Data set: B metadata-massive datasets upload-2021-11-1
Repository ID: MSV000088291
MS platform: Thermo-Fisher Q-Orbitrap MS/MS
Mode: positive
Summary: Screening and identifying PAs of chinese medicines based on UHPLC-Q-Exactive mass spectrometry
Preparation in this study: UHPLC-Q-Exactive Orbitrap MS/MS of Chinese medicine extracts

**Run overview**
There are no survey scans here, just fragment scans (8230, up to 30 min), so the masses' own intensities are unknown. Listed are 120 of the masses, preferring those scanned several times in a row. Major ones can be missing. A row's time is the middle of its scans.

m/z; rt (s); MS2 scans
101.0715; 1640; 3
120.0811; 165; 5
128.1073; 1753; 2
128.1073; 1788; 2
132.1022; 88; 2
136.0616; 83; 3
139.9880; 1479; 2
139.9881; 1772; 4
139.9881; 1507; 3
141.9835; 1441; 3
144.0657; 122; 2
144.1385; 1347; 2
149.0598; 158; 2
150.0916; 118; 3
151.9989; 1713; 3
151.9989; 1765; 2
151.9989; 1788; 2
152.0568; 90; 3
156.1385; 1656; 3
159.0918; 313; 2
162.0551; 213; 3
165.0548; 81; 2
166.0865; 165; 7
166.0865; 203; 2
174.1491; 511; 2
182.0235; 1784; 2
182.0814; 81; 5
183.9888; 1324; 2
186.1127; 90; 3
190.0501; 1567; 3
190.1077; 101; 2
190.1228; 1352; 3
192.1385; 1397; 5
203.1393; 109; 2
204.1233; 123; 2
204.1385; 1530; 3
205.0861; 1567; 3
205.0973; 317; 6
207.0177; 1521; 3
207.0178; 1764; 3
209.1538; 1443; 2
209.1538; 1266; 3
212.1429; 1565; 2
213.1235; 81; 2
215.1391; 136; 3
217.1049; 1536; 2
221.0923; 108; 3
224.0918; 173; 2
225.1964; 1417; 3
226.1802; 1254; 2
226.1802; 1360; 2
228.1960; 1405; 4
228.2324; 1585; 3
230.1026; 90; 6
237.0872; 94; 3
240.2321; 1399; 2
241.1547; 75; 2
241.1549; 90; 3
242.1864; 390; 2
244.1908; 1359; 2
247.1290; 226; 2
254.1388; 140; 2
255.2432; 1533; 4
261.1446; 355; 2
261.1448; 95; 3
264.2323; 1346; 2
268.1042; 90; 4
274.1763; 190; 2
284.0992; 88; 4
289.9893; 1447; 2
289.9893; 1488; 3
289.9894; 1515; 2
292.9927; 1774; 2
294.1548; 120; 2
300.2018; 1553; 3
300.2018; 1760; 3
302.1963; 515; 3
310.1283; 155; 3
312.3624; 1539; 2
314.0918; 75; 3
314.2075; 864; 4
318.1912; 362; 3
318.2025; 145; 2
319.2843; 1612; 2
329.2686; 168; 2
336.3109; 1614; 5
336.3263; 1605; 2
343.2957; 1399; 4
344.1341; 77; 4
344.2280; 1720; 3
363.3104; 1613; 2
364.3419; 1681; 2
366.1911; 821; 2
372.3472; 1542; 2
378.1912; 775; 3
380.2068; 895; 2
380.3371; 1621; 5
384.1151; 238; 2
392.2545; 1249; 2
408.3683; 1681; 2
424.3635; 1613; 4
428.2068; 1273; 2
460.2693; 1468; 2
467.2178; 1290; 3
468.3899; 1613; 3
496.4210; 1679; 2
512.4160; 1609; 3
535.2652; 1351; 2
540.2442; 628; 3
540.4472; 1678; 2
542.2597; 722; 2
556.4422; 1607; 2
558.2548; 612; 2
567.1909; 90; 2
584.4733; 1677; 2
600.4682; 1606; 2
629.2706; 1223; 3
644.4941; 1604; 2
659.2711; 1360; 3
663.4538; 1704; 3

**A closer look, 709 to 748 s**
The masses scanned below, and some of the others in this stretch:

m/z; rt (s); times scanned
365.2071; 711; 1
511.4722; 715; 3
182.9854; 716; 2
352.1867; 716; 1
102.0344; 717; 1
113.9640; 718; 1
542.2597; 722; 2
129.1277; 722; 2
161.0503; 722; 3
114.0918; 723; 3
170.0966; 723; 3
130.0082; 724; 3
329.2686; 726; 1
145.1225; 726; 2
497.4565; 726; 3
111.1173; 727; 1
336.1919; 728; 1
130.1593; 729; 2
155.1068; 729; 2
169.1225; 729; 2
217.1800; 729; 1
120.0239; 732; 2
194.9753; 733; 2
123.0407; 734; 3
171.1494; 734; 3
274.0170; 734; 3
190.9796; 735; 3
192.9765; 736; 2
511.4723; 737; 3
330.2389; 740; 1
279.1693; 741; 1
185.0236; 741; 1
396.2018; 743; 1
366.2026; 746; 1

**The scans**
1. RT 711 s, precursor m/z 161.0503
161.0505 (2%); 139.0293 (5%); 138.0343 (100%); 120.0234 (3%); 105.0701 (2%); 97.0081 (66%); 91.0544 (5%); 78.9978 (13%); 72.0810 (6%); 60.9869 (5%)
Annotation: Formula: undetermined. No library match.

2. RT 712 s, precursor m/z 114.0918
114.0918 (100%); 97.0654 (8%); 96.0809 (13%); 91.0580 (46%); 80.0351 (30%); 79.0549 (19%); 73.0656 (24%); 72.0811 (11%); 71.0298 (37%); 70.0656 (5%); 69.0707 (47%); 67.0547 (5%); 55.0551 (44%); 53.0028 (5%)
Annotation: Ion formula C6H12NO+; adduct and structure open. Estimated probability 0.99.
Assigned peaks: 53.0028 C3HO+ | 55.0551 C4H7+ (loss of C2H5NO) | 67.0547 C5H7+ (loss of CH5NO) | 69.0707 C5H9+ (loss of CH3NO) | 70.0656 C4H8N+ (loss of C2H4O) | 72.0811 C4H10N+ (loss of C2H2O) | 73.0656 C4H9O+ (loss of C2H3N) | 79.0549 C6H7+ (loss of H2O + NH3) | 96.0809 C6H10N+ (loss of H2O) | 97.0654 C6H9O+ (loss of NH3) | 114.0918 C6H12NO+ (precursor)

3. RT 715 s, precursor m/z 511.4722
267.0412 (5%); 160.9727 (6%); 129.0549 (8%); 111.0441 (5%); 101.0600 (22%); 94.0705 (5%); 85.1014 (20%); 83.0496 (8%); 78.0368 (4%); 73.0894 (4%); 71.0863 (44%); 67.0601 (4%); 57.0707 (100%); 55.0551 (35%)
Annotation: Ion formula C32H63O4+; adduct and structure open. Estimated probability 0.98. Likely class: Fatty Acyls.
Assigned peaks: 55.0551 C4H7+ | 57.0707 C4H9+ | 71.0863 C5H11+ | 83.0496 C5H7O+ | 85.1014 C6H13+ | 101.0600 C5H9O2+ | 111.0441 C6H7O2+ | 129.0549 C6H9O3+

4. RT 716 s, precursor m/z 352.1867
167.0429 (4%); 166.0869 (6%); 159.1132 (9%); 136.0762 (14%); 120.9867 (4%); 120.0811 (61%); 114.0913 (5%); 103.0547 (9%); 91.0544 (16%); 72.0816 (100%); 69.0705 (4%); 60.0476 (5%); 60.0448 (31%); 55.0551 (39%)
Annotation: Tentatively Val-Ser-Phe, CC(C)C(N)C(=O)NC(CO)C(=O)NC(Cc1ccccc1)C(=O)O or a related isomer (C17H25N3O5, [M+H]+). Estimated probability 0.61. Likely class: Polypeptides.
Assigned peaks: 55.0551 C4H7+ | 60.0448 C2H6NO+ | 69.0705 C5H9+ | 72.0816 C4H10N+ | 91.0544 C7H7+ | 103.0547 C8H7+ | 114.0913 C6H12NO+ | 120.0811 C8H10N+ | 136.0762 C8H10NO+ | 159.1132 C7H15N2O2+ | 166.0869 C9H12NO2+

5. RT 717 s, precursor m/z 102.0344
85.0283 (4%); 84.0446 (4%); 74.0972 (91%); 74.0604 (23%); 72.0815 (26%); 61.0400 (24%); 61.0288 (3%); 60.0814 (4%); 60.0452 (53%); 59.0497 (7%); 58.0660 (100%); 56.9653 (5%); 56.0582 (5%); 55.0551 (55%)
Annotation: Formula: undetermined. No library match.

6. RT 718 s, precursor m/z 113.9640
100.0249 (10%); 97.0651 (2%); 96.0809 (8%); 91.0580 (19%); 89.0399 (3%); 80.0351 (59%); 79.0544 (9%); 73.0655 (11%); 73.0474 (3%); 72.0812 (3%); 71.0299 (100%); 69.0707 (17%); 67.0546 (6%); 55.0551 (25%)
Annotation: Formula: undetermined. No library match.

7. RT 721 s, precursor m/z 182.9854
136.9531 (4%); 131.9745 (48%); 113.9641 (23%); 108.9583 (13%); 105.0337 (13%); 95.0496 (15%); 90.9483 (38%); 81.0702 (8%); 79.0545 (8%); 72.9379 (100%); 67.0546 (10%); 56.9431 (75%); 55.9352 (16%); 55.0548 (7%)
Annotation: Likely inorganic or metal-containing ion. Estimated probability 0.80.

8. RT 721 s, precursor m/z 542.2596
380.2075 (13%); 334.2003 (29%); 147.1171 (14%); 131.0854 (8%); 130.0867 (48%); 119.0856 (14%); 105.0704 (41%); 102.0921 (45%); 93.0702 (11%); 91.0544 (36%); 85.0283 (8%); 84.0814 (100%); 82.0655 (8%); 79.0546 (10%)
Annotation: Ion formula C26H40NO11+; adduct and structure open. Estimated probability 0.93.
Assigned peaks: 79.0546 C6H7+ | 82.0655 C5H8N+ | 84.0814 C5H10N+ | 85.0283 C4H5O2+ | 91.0544 C7H7+ | 93.0702 C7H9+ | 102.0921 C5H12NO+ | 105.0704 C8H9+ | 119.0856 C9H11+ | 130.0867 C6H12NO2+ | 131.0854 C10H11+ | 147.1171 C11H15+ | 380.2075 C20H30NO6+

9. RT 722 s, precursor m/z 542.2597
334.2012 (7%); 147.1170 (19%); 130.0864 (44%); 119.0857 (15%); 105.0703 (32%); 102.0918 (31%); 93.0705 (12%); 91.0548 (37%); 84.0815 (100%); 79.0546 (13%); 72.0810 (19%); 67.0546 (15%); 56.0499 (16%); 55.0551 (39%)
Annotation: Ion formula C26H40NO11+; adduct and structure open. Estimated probability 0.93.
Assigned peaks: 55.0551 C4H7+ | 56.0499 C3H6N+ | 67.0546 C5H7+ | 72.0810 C4H10N+ | 79.0546 C6H7+ | 84.0815 C5H10N+ | 91.0548 C7H7+ | 93.0705 C7H9+ | 102.0918 C5H12NO+ | 105.0703 C8H9+ | 119.0857 C9H11+ | 130.0864 C6H12NO2+ | 147.1170 C11H15+ | 334.2012 C19H28NO4+

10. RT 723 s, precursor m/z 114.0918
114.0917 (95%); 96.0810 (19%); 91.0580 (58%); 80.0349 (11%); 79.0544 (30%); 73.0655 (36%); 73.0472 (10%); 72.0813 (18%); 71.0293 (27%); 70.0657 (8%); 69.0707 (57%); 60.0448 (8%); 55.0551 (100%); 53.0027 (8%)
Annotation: Ion formula C6H12NO+; adduct and structure open. Estimated probability 0.99.
Assigned peaks: 53.0027 C3HO+ | 55.0551 C4H7+ (loss of C2H5NO) | 60.0448 C2H6NO+ (loss of C4H6) | 69.0707 C5H9+ (loss of CH3NO) | 70.0657 C4H8N+ (loss of C2H4O) | 72.0813 C4H10N+ (loss of C2H2O) | 73.0655 C4H9O+ (loss of C2H3N) | 79.0544 C6H7+ (loss of H2O + NH3) | 96.0810 C6H10N+ (loss of H2O) | 114.0917 C6H12NO+ (precursor)

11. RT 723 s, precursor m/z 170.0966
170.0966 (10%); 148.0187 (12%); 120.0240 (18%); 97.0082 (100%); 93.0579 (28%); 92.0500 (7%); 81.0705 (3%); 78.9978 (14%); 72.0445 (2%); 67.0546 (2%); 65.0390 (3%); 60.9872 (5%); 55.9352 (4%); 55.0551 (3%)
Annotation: Ion formula C12H12N+; adduct and structure open.

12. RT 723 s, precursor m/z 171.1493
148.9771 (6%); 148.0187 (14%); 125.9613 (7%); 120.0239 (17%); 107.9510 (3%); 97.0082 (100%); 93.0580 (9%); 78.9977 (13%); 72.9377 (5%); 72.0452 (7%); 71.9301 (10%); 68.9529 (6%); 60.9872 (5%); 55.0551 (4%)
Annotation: Ion formula probably C9H19N2O+. This spectrum alone may not be enough to confirm it. Some main peaks are unassigned, so the spectrum may be mixed.

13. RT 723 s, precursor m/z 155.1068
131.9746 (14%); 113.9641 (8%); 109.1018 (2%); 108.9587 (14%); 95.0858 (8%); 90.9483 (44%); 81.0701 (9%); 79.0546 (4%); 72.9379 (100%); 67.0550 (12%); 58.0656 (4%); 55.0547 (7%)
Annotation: Ion C9H15O2+, likely [M+H]+ of C9H14O2; structure open. Some main peaks are unassigned, so the spectrum may be mixed.

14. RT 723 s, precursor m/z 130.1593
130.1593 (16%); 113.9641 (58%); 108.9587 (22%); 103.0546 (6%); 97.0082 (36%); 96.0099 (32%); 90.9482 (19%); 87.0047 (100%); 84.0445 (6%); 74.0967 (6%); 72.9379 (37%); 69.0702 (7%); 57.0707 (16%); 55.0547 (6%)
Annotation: Ion formula probably C8H20N+. This spectrum alone may not be enough to confirm it. Some main peaks are unassigned, so the spectrum may be mixed.

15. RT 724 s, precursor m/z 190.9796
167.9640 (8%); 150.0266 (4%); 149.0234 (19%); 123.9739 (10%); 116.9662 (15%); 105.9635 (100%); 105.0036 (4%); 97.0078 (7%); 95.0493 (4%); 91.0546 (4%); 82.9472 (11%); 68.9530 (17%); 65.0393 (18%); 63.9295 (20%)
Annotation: Reads as calcium adduct ion (CaC3H7N2O3S+). Estimated probability 0.53.

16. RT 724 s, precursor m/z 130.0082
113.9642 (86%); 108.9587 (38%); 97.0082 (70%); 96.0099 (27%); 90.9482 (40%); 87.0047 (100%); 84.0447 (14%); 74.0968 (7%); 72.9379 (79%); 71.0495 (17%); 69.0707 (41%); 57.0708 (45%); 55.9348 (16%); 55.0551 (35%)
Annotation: Formula: undetermined. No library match.

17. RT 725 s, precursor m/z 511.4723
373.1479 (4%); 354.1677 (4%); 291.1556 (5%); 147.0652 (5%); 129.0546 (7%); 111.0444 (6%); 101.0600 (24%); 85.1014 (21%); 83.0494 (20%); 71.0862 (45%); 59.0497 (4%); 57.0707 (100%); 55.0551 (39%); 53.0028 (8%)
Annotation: Ion formula probably C32H63O4+. Estimated probability 0.75. Likely class: Fatty Acyls.
Assigned peaks: 53.0028 C3HO+ | 55.0551 C4H7+ | 57.0707 C4H9+ | 59.0497 C3H7O+ | 71.0862 C5H11+ | 83.0494 C5H7O+ | 85.1014 C6H13+ | 101.0600 C5H9O2+ | 111.0444 C6H7O2+ | 129.0546 C6H9O3+ | 147.0652 C6H11O4+

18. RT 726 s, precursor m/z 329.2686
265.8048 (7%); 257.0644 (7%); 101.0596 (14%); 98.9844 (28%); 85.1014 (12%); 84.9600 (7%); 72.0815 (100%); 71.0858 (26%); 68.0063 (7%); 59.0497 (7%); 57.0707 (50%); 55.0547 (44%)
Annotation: Ion formula probably C19H37O4+. Estimated probability 0.60.
Assigned peaks: 55.0547 C4H7+ | 57.0707 C4H9+ | 59.0497 C3H7O+ | 71.0858 C5H11+ | 85.1014 C6H13+ | 101.0596 C5H9O2+

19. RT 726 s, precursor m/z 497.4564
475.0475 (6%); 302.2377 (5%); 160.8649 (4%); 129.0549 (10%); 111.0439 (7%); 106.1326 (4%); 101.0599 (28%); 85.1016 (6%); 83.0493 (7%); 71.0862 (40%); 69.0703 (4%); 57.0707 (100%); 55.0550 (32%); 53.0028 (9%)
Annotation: Ion formula probably C31H61O4+. Estimated probability 0.81. Likely class: Fatty Acyls.
Assigned peaks: 53.0028 C3HO+ | 55.0550 C4H7+ | 57.0707 C4H9+ | 69.0703 C5H9+ | 71.0862 C5H11+ | 83.0493 C5H7O+ | 85.1016 C6H13+ | 101.0599 C5H9O2+ | 111.0439 C6H7O2+ | 129.0549 C6H9O3+

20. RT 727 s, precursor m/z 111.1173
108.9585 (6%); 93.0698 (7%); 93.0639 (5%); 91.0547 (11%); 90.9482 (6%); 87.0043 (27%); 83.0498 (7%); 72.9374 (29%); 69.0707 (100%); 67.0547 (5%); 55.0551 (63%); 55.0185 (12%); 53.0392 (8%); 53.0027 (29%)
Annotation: Ion formula C8H15+; adduct and structure open. Estimated probability 0.98.
Assigned peaks: 53.0392 C4H5+ (loss of C4H10) | 55.0551 C4H7+ (loss of C4H8) | 67.0547 C5H7+ (loss of C3H8) | 69.0707 C5H9+ (loss of C3H6)
Chance of each structure for C8H16O [M+H-H2O]+: 7% Octanal, CCCCCCCC=O | 5% 2-Octanone, CCCCCCC(C)=O | 4% 1-Octen-3-ol, C=CC(O)CCCCC | 84% something else

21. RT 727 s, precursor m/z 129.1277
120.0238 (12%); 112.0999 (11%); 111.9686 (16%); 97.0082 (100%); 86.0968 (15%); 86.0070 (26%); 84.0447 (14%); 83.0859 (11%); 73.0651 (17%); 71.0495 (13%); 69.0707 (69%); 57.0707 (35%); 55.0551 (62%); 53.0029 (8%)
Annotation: Neutral losses: C2H6O to 83.0859, C4H8 to 73.0651. Low-mass fragments fit 86.0968 C5H12N+, 83.0859 C6H11+, 73.0651 C4H9O+, 71.0495 C4H7O+. Possible markers: 86.0968 (leucine or isoleucine immonium). Formula: undetermined. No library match.

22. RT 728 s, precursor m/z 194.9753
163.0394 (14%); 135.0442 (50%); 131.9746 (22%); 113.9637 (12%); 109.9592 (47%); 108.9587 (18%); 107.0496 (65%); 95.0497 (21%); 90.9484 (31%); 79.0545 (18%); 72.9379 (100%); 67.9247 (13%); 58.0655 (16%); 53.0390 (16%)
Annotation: Formula: undetermined. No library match.

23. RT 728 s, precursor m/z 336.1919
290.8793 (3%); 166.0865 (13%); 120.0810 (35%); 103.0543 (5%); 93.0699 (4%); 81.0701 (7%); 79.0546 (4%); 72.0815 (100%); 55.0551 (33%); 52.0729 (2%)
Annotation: Ion C17H26N3O4+, likely [M+H]+ of C17H25N3O4; structure open. Estimated probability 0.95. Likely class: Polypeptides.
Assigned peaks: 55.0551 C4H7+ | 72.0815 C4H10N+ | 81.0701 C6H9+ | 103.0543 C8H7+ | 120.0810 C8H10N+ | 166.0865 C9H12NO2+
Chance of each structure for C17H25N3O4 [M+H]+: 24% Ala-Val-Phe, CC(N)C(=O)NC(C(=O)NC(Cc1ccccc1)C(=O)O)C(C)C | 22% Val-Ala-Phe, CC(NC(=O)C(N)C(C)C)C(=O)NC(Cc1ccccc1)C(=O)O | 54% something else

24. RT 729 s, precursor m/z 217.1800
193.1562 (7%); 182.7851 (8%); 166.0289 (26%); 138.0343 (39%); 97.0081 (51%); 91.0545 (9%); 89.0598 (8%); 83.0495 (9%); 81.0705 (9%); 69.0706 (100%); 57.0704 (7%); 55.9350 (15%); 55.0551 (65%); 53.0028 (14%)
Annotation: Ion C12H25O3+, likely [M+H]+ of C12H24O3; structure open. Estimated probability 0.95.
Assigned peaks: 53.0028 C3HO+ | 55.0551 C4H7+ | 57.0704 C4H9+ | 69.0706 C5H9+ | 81.0705 C6H9+ | 83.0495 C5H7O+ | 91.0545 C7H7+
Chance of each structure for C12H24O3 [M+H]+: 7% CC(C)C(=O)OCC(C)(C)C(O)C(C)C | 4% (1-hydroxy-2,2,4-trimethylpentan-3-yl) 2-methylpropanoate, CC(C)C(=O)OC(C(C)C)C(C)(C)CO | 89% something else

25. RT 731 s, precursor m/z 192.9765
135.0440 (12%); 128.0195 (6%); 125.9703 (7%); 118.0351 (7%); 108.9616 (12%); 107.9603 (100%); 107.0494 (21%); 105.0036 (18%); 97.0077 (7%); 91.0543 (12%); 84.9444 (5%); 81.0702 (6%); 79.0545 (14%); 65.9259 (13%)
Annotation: Formula: undetermined. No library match.

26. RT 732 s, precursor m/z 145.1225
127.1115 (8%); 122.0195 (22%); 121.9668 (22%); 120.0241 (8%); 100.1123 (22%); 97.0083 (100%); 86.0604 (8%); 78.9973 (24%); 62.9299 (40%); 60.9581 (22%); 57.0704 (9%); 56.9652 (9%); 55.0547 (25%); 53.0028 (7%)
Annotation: Ion C8H17O2+, likely [M+H]+ of C8H16O2; structure open. Some main peaks are unassigned, so the spectrum may be mixed.

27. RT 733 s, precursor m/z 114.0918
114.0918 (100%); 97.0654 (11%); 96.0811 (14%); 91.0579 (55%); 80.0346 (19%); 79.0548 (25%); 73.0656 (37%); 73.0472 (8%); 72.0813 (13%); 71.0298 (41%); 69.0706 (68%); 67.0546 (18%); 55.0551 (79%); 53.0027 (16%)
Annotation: Ion formula C6H12NO+; adduct and structure open. Estimated probability 0.99.
Assigned peaks: 53.0027 C3HO+ | 55.0551 C4H7+ (loss of C2H5NO) | 67.0546 C5H7+ (loss of CH5NO) | 69.0706 C5H9+ (loss of CH3NO) | 72.0813 C4H10N+ (loss of C2H2O) | 73.0656 C4H9O+ (loss of C2H3N) | 79.0548 C6H7+ (loss of H2O + NH3) | 96.0811 C6H10N+ (loss of H2O) | 97.0654 C6H9O+ (loss of NH3) | 114.0918 C6H12NO+ (precursor)

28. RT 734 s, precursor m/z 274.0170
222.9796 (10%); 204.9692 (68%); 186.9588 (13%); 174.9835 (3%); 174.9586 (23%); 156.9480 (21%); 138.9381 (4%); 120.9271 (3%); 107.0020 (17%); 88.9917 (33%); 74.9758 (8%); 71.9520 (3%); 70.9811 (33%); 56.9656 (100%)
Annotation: Likely inorganic or metal-containing ion. Estimated probability 0.80.

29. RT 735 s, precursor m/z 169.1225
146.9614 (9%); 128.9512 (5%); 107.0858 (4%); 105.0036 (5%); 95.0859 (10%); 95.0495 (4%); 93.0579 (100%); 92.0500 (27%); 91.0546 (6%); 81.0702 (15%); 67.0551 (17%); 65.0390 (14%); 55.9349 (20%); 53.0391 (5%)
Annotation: Ion C10H17O2+, likely [M+H]+ of C10H16O2; structure open. Some main peaks are unassigned, so the spectrum may be mixed.

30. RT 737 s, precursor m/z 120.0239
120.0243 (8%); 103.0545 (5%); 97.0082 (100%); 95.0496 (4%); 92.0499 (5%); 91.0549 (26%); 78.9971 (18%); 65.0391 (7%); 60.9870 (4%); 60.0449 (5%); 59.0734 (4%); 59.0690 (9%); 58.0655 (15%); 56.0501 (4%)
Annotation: Low-mass fragments fit 60.0449 C2H6NO+. Formula: undetermined. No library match.

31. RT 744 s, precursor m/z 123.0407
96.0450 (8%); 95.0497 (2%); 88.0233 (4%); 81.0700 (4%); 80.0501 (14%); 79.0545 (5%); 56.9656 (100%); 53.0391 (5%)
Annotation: Low-mass fragments fit 53.0391 C4H5+. Formula: undetermined. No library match.

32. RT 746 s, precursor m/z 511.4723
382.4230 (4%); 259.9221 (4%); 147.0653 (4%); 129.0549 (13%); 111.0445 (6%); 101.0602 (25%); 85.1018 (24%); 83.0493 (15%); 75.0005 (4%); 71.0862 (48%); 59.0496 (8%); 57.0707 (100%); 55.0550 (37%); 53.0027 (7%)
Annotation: Ion formula C32H63O4+; adduct and structure open. Estimated probability 0.98. Likely class: Fatty Acyls.
Assigned peaks: 53.0027 C3HO+ | 55.0550 C4H7+ | 57.0707 C4H9+ | 59.0496 C3H7O+ | 71.0862 C5H11+ | 83.0493 C5H7O+ | 85.1018 C6H13+ | 101.0602 C5H9O2+ | 111.0445 C6H7O2+ | 129.0549 C6H9O3+

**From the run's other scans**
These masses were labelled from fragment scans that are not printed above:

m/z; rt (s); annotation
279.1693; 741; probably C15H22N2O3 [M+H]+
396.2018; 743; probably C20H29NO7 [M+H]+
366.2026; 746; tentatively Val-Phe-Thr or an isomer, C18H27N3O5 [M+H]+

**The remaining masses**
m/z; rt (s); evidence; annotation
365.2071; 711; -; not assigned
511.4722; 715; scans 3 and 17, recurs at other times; C32H63O4+ (perhaps background, or a peak's tail)
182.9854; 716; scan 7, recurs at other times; probably an inorganic or metal-containing ion (perhaps background, or a peak's tail)
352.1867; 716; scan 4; tentatively Val-Ser-Phe or an isomer, C17H25N3O5 [M+H]+
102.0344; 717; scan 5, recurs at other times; not assigned (perhaps background, or a peak's tail)
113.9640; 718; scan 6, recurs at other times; not assigned (perhaps background, or a peak's tail)
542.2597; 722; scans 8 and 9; C26H40NO11+
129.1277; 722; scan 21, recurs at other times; not assigned (perhaps background, or a peak's tail)
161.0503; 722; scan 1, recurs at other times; not assigned (perhaps background, or a peak's tail)
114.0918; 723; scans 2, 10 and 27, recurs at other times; C6H12NO+ (perhaps background, or a peak's tail)
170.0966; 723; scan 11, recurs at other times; probably C12H12N+ (perhaps background, or a peak's tail)
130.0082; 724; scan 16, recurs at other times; not assigned (perhaps background, or a peak's tail)
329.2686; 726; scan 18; tentatively C19H37O4+
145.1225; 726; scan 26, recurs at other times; probably C8H16O2 [M+H]+ (the spectrum may be mixed) (perhaps background, or a peak's tail)
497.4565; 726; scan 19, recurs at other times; tentatively C31H61O4+ (perhaps background, or a peak's tail)
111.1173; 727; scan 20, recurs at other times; C8H15+ (perhaps background, or a peak's tail)
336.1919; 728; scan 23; probably C17H25N3O4 [M+H]+
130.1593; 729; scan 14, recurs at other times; tentatively C8H20N+ (the spectrum may be mixed) (perhaps background, or a peak's tail)
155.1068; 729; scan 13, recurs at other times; probably C9H14O2 [M+H]+ (the spectrum may be mixed) (perhaps background, or a peak's tail)
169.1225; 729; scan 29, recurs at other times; probably C10H16O2 [M+H]+ (the spectrum may be mixed) (perhaps background, or a peak's tail)
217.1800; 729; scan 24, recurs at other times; probably C12H24O3 [M+H]+ (perhaps background, or a peak's tail)
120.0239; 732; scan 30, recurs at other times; not assigned (perhaps background, or a peak's tail)
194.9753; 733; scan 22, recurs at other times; not assigned (perhaps background, or a peak's tail)
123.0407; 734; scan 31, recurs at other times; not assigned (perhaps background, or a peak's tail)
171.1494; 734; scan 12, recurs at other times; tentatively C9H19N2O+ (the spectrum may be mixed) (perhaps background, or a peak's tail)
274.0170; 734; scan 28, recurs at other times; probably an inorganic or metal-containing ion (perhaps background, or a peak's tail)
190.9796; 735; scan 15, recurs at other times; probably a calcium adduct ion (perhaps background, or a peak's tail)
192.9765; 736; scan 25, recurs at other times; not assigned (perhaps background, or a peak's tail)
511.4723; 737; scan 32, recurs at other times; C32H63O4+ (perhaps background, or a peak's tail)
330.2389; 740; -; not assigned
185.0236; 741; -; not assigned